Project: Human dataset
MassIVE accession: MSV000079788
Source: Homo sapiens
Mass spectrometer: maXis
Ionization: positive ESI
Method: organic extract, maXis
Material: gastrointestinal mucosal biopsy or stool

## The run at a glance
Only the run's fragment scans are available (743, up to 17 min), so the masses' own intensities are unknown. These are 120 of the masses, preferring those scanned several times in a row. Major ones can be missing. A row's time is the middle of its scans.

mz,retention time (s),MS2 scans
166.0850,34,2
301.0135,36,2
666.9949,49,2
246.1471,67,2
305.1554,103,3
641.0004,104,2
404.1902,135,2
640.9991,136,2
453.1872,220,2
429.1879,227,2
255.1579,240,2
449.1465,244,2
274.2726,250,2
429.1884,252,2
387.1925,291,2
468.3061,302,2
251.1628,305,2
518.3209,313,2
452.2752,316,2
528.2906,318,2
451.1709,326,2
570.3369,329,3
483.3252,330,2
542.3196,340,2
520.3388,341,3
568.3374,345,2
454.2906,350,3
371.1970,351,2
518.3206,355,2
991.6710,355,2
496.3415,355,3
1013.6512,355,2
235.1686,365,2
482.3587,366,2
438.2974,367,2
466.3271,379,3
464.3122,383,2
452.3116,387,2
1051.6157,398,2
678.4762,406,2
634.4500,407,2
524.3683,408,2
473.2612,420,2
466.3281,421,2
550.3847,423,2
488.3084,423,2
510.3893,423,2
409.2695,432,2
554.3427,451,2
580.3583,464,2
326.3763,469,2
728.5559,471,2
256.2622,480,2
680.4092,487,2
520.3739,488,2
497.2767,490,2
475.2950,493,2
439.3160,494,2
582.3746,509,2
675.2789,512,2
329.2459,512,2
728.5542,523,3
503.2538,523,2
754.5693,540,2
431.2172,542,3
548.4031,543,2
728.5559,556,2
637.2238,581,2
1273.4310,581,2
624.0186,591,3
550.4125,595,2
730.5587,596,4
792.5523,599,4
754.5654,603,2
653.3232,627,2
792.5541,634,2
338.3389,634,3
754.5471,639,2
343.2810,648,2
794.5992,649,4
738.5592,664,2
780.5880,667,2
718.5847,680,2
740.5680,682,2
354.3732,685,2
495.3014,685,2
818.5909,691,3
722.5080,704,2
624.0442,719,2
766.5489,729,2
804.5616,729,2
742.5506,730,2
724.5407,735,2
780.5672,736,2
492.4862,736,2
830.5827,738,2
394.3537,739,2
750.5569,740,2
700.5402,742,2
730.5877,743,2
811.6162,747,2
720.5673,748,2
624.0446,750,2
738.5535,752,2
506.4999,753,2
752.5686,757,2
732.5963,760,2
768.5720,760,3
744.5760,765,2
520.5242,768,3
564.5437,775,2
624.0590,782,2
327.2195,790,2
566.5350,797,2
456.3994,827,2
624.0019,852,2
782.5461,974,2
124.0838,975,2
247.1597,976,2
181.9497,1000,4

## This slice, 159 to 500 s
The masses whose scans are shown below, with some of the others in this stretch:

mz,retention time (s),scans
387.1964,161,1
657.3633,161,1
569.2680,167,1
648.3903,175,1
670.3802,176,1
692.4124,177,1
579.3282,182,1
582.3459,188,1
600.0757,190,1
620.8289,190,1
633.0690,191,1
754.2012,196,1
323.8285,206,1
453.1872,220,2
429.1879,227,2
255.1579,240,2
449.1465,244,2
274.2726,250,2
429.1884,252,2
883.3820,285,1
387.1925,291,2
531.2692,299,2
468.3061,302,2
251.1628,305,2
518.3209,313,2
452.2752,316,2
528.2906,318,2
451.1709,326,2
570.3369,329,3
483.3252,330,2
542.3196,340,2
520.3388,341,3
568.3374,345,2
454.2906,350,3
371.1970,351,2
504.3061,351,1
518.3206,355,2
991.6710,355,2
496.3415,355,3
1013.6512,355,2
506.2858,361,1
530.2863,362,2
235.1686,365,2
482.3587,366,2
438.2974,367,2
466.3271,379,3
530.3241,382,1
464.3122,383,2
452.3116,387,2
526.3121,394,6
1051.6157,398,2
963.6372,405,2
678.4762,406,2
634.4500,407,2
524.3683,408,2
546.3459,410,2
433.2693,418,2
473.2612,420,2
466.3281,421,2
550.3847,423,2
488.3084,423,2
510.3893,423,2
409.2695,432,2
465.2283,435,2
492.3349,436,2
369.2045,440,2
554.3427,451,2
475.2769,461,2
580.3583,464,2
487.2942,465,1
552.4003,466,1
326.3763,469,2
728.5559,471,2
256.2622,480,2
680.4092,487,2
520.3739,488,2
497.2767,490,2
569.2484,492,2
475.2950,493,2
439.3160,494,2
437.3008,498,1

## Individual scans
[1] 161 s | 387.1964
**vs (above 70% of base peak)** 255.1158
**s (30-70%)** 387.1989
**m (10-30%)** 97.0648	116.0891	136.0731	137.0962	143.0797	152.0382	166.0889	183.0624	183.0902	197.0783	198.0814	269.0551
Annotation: By mass alone: 137.0962 C9H13O+, 97.0648 C6H9O+.

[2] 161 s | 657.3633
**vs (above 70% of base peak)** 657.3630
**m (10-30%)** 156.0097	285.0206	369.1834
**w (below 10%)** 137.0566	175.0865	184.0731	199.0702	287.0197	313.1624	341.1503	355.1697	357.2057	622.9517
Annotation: Best ion formula, uncertain: C28H58NaO15+. This ion alone may not settle the call.

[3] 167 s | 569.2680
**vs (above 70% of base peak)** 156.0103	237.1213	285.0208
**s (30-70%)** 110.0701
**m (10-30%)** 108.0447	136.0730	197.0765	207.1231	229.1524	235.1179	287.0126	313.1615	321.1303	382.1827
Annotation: By mass alone: 110.0701 C5H8N3+, 108.0447 C6H6NO+. Commonly read as 110.0701 (histidine immonium), though other structures fit.

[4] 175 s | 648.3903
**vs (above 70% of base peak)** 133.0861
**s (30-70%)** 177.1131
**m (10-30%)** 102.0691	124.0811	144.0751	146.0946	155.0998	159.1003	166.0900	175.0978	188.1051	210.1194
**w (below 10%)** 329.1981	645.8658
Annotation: By mass alone: 144.0751 C5H10N3O2+, 133.0861 C6H13O3+. Commonly read as 133.0861 (polyethylene glycol unit), though other structures fit.

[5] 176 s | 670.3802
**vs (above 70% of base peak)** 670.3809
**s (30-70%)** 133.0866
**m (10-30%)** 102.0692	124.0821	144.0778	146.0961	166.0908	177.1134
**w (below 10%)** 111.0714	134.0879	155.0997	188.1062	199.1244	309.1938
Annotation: By mass alone: 146.0961 C10H12N+.

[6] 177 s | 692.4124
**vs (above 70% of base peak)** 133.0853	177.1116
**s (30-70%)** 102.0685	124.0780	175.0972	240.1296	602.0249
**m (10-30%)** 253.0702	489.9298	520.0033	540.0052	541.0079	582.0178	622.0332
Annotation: Best ion formula, uncertain: C42H54N5O4+. This scan alone may not settle the call.

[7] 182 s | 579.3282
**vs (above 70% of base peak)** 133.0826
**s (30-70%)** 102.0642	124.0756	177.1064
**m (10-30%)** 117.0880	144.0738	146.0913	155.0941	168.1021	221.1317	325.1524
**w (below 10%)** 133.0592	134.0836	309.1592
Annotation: By mass alone: 146.0913 C5H12N3O2+, 124.0756 C7H10NO+.

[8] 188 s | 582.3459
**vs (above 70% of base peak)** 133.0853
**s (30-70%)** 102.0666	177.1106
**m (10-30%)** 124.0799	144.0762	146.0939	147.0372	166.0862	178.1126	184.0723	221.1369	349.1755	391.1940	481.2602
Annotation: By mass alone: 166.0862 C9H12NO2+.

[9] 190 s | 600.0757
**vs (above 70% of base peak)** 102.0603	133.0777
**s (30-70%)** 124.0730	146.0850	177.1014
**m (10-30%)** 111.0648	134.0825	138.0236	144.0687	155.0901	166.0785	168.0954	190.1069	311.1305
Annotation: Not annotated.

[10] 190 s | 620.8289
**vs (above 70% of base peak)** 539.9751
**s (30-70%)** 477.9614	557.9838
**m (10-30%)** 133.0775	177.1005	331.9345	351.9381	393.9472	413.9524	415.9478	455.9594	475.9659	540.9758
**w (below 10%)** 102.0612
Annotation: Reads as inorganic or metal-containing ion. Confidence 0.80.

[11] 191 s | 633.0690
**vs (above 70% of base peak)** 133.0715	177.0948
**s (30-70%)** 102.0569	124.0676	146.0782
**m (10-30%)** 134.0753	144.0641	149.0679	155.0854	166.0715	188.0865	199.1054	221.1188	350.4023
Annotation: By mass alone: 155.0854 C12H11+, 144.0641 C6H10NO3+.

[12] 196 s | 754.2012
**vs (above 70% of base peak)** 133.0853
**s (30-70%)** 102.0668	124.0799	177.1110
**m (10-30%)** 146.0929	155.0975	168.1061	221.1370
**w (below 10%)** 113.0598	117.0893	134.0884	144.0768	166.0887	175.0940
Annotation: By mass alone: 113.0598 C6H9O2+.

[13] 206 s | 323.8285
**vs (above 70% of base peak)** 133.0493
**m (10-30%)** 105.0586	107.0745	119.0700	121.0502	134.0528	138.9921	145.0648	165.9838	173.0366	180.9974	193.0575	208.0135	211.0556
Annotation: By mass alone: 119.0700 C5H11O3+.

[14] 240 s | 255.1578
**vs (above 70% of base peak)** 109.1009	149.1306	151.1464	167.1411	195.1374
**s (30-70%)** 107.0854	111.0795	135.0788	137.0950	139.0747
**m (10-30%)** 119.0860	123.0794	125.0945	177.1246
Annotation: Composition C14H23O4+; not identified further. Confidence 1.00.
Peaks: m/z 195.1374 C12H19O2+ | m/z 151.1464 C11H19+ | m/z 139.0747 C8H11O2+ | m/z 137.0950 C9H13O+ | m/z 135.0788 C9H11O+ | m/z 125.0945 C8H13O+ | m/z 123.0794 C8H11O+ | m/z 111.0795 C7H11O+ | m/z 109.1009 C8H13+ | m/z 107.0854 C8H11+

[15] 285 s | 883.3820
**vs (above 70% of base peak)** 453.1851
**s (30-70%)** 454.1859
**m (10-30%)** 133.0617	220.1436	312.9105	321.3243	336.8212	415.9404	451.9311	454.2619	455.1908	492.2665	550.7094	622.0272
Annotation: Best ion formula, uncertain: C48H49F2N10O5+. Confidence 0.66.

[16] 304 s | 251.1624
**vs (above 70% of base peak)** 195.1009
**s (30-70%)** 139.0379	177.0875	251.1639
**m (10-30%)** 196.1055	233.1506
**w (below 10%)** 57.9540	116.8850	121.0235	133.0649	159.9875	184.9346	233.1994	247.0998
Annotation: Composition C15H23O3+; not identified further. Confidence 0.97.
Peaks: m/z 251.1639 precursor | m/z 195.1009 C11H15O3+ | m/z 139.0379 C7H7O3+ | m/z 133.0649 C9H9O+
Structure candidates for C15H22O3 [M+H]+, most likely first: Octylparaben, CCCCCCCCOC(=O)c1ccc(O)cc1: 0.07 | butyl 4-(2-methylpropoxy)benzoate, CCCCOC(=O)c1ccc(OCC(C)C)cc1: 0.04 | 2-Ethylhexyl salicylate, CCCCC(CC)COC(=O)c1ccccc1O: 0.04 | other: 0.85

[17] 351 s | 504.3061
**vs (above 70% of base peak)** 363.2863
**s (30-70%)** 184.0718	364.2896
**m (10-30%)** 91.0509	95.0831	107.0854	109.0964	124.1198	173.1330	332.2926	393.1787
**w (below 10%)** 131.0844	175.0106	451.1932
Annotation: Composition C25H47NO7P+; not identified further. Confidence 0.99. Class: Glycerophospholipids.
Peaks: m/z 363.2863 C23H39O3+ | m/z 332.2926 C22H38NO+ | m/z 184.0718 C5H15NO4P+ | m/z 131.0844 C10H11+ | m/z 107.0854 C8H11+

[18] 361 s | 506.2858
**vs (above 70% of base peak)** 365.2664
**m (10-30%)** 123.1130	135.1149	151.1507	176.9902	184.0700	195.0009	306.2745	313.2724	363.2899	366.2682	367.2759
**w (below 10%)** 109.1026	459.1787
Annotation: Composition C24H45NO8P+; not identified further. Confidence 0.93. Class: Glycerophospholipids.
Peaks: m/z 365.2664 C22H37O4+ | m/z 313.2724 C19H37O3+

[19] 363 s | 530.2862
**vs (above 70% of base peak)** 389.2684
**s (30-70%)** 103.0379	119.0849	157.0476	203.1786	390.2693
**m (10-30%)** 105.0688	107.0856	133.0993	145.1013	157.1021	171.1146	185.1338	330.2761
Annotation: Composition C26H45NO8P+; not identified further. Confidence 0.98.
Peaks: m/z 389.2684 C24H37O4+ | m/z 330.2761 C22H36NO+ | m/z 203.1786 C15H23+ | m/z 145.1013 C11H13+ | m/z 119.0849 C9H11+ | m/z 107.0856 C8H11+ | m/z 105.0688 C8H9+ | m/z 103.0379 C4H7O3+

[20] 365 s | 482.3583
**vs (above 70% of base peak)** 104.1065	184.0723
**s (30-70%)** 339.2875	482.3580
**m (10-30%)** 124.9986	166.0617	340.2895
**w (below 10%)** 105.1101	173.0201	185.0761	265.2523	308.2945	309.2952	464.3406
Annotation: Tentative: LPC O-16:0 (C24H52NO6P, [M+H]+).
Peaks: m/z 482.3580 precursor | m/z 184.0723 C5H15NO4P+ | m/z 166.0617 C5H13NO3P+ | m/z 124.9986 C2H6O4P+ | m/z 104.1065 C5H14NO+

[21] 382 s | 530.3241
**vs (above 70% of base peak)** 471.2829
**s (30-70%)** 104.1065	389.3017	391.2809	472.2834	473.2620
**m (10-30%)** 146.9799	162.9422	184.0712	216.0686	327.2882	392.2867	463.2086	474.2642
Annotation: Best ion formula, uncertain: C27H49NO7P+. This scan alone may not settle the call. Confidence 0.84.
Peaks: m/z 473.2620 C24H42O7P+ | m/z 471.2829 C25H44O6P+ | m/z 391.2809 C24H39O4+ | m/z 389.3017 C25H41O3+ | m/z 327.2882 C20H39O3+ | m/z 184.0712 C5H15NO4P+ | m/z 162.9422 C3O6P+ | m/z 104.1065 C5H14NO+

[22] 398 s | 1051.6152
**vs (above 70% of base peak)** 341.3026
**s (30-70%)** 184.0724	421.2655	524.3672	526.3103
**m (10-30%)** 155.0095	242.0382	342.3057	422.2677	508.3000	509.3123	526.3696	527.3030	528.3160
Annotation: Composition C48H97N2O18P2+; not identified further. Confidence 0.93.
Peaks: m/z 422.2677 C27H36NO3+ | m/z 341.3026 C21H41O3+ | m/z 184.0724 C5H15NO4P+ | m/z 155.0095 C3H8O5P+

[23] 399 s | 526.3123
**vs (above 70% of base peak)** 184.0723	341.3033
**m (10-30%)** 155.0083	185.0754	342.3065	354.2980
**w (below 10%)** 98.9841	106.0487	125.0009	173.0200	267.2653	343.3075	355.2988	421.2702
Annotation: Lipid LPS 18:0 (C24H48NO9P, [M+H]+); chains and positions are not fixed. Confidence 0.94.
Peaks: m/z 354.2980 C21H40NO3+ | m/z 341.3033 C21H41O3+ | m/z 267.2653 C18H35O+ | m/z 184.0723 C5H15NO4P+ | m/z 173.0200 C3H10O6P+ | m/z 98.9841 H4O4P+

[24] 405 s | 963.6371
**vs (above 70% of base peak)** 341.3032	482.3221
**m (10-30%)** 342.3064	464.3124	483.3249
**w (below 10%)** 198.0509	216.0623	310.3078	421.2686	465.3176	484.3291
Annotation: Composition C46H97N2O14P2+; not identified further. Confidence 0.95.
Peaks: m/z 341.3032 C21H41O3+ | m/z 310.3078 C20H40NO+ | m/z 216.0623 C5H15NO6P+

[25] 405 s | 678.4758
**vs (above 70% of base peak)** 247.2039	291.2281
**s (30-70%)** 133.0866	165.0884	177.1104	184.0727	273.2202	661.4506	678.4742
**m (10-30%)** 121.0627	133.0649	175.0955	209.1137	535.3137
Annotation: Mass differences fit NH3 to 661.4506.

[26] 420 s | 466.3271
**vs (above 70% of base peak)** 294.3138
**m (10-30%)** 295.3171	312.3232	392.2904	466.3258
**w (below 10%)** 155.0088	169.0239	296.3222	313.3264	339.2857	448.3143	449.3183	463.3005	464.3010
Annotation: Composition C23H49NO6P+; not identified further. Confidence 1.00.
Peaks: m/z 466.3258 precursor | m/z 448.3143 C23H47NO5P+ | m/z 392.2904 C20H43NO4P+ | m/z 312.3232 C20H42NO+ | m/z 294.3138 C20H40N+ | m/z 155.0088 C3H8O5P+

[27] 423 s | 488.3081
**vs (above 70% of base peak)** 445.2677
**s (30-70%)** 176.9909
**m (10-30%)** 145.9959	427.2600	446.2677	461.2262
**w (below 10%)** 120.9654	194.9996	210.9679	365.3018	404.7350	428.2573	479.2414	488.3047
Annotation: Likely the lipid LPE O-18:1 (C23H48NO6P, [M+Na]+). Confidence 0.76.
Peaks: m/z 488.3047 precursor | m/z 445.2677 C21H43NaO6P+ | m/z 365.3018 C21H42NaO3+ | m/z 176.9909 C3H7NaO5P+

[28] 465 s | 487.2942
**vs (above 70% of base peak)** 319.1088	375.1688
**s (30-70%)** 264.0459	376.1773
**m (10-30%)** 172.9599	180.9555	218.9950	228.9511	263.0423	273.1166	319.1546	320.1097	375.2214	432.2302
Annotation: Best ion formula, uncertain: C29H44O4P+. Confidence 0.56.
Peaks: m/z 376.1773 C21H29O4P+• | m/z 375.1688 C21H28O4P+ | m/z 319.1088 C17H20O4P+
Structure candidates for C29H43O4P [M+H]+, most likely first: CC(C)(C)c1cc2c(c(C(C)(C)C)c1)OP(=O)(O)Oc1c(cc(C(C)(C)C)cc1C(C)(C)C)C2: 0.39 | other: 0.61

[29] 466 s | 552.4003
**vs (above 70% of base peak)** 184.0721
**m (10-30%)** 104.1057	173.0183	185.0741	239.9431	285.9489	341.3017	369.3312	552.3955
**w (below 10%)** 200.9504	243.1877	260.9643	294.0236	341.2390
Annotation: [M+H]+ of LPC 20:0, C28H58NO7P (rule-based lipid annotation). Branching and the place of the chain on the backbone are not determined.
Peaks: m/z 552.3955 precursor | m/z 341.3017 C21H41O3+ | m/z 184.0721 C5H15NO4P+ | m/z 104.1057 C5H14NO+

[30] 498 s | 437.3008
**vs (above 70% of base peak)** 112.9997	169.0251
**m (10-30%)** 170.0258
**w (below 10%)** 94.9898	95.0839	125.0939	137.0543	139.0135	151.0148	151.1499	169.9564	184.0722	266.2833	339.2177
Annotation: Composition C27H42NaO3+; not identified further. This ion alone may not settle the call. Confidence 0.95.
Peaks: m/z 169.0251 C9H6NaO2+

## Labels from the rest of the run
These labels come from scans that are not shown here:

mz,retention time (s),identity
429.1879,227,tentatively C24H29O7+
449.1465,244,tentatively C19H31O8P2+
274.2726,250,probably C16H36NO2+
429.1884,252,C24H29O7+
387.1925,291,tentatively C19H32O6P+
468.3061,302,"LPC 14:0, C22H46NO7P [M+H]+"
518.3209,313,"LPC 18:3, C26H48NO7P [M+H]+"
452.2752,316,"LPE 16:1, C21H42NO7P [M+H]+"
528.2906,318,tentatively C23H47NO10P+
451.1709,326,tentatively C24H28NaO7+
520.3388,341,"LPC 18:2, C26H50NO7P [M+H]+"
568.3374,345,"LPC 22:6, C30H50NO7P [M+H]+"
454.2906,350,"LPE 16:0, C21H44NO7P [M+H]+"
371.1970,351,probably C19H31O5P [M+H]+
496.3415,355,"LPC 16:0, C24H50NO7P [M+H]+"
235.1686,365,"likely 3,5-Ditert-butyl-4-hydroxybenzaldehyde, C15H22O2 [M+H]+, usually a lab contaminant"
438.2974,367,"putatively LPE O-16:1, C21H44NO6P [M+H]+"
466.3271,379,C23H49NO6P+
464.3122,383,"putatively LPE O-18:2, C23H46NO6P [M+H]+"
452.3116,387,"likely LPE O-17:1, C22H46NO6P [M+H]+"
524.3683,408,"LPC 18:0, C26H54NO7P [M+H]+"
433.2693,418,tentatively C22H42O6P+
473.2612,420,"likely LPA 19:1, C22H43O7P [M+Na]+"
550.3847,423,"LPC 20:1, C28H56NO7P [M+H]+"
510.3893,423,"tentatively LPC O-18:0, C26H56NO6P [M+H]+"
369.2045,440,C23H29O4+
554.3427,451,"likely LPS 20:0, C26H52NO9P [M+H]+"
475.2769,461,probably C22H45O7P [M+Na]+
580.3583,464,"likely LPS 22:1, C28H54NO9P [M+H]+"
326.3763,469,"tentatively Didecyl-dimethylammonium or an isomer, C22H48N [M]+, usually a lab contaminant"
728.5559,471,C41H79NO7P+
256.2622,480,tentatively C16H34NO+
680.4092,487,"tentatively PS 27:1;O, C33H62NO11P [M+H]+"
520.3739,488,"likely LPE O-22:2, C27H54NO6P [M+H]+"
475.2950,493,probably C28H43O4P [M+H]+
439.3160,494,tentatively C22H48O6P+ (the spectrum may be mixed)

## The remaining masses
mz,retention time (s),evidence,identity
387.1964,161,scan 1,unknown
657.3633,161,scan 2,tentatively C28H58NaO15+
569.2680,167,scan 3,unknown
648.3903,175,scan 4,unknown
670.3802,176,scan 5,unknown
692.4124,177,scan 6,tentatively C42H54N5O4+
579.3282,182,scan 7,unknown
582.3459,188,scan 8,unknown
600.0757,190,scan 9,unknown
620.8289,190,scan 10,probably an inorganic or metal-containing ion
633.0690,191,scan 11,unknown
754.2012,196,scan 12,unknown
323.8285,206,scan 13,unknown
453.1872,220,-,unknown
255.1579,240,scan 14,C14H23O4+
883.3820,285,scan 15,tentatively C48H49F2N10O5+
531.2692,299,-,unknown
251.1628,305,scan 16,C15H23O3+
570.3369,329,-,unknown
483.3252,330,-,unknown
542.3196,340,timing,probably [M+Na]+ of the molecule that gives 520.3388 (LPC 18:2)
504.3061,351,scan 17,C25H47NO7P+
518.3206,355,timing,probably [M+Na]+ of the molecule that gives 496.3415 (LPC 16:0)
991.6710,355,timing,probably [2M+H]+ of the molecule that gives 496.3415 (LPC 16:0)
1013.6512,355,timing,probably [2M+Na]+ of the molecule that gives 496.3415 (LPC 16:0)
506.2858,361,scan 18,C24H45NO8P+
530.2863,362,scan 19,C26H45NO8P+
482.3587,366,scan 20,"tentatively LPC O-16:0 or an isomer, C24H52NO6P [M+H]+"
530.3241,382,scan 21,tentatively C27H49NO7P+
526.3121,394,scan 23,"LPS 18:0, C24H48NO9P [M+H]+"
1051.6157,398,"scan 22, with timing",probably [2M+H]+ of the molecule that gives 526.3121 (LPS 18:0)
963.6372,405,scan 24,C46H97N2O14P2+
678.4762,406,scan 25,unknown
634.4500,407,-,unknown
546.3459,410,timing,probably [M+Na]+ of the molecule that gives 524.3683 (LPC 18:0)
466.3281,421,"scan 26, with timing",probably [M+H]+ of the molecule that gives 488.3084 (likely LPE O-18:1)
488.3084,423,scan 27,"likely LPE O-18:1, C23H48NO6P [M+Na]+"
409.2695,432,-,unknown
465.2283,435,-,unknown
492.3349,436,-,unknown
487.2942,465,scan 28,tentatively C29H44O4P+
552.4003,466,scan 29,"LPC 20:0, C28H58NO7P [M+H]+"
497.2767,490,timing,probably [M+Na]+ of the molecule that gives 475.2950 (C28H43O4P)
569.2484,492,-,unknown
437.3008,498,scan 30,probably C27H42NaO3+

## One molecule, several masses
- At 341 s, 2 masses probably come from one molecule, LPC 18:2 (C26H50NO7P): 520.3388 [M+H]+ and 542.3196 [M+Na]+.
- At 355 s, 4 masses probably come from one molecule, LPC 16:0 (C24H50NO7P): 496.3415 [M+H]+, 518.3206 [M+Na]+, 991.6710 [2M+H]+ and 1013.6512 [2M+Na]+.
- At 394 s, 2 masses probably come from one molecule, LPS 18:0 (C24H48NO9P): 526.3121 [M+H]+ and 1051.6157 [2M+H]+.
- At 408 s, 2 masses probably come from one molecule, LPC 18:0 (C26H54NO7P): 524.3683 [M+H]+ and 546.3459 [M+Na]+.
- At 423 s, 2 masses probably come from one molecule, likely LPE O-18:1 (C23H48NO6P): 488.3084 [M+Na]+ and 466.3281 [M+H]+.
- At 493 s, 2 masses probably come from one molecule, C28H43O4P: 475.2950 [M+H]+ and 497.2767 [M+Na]+.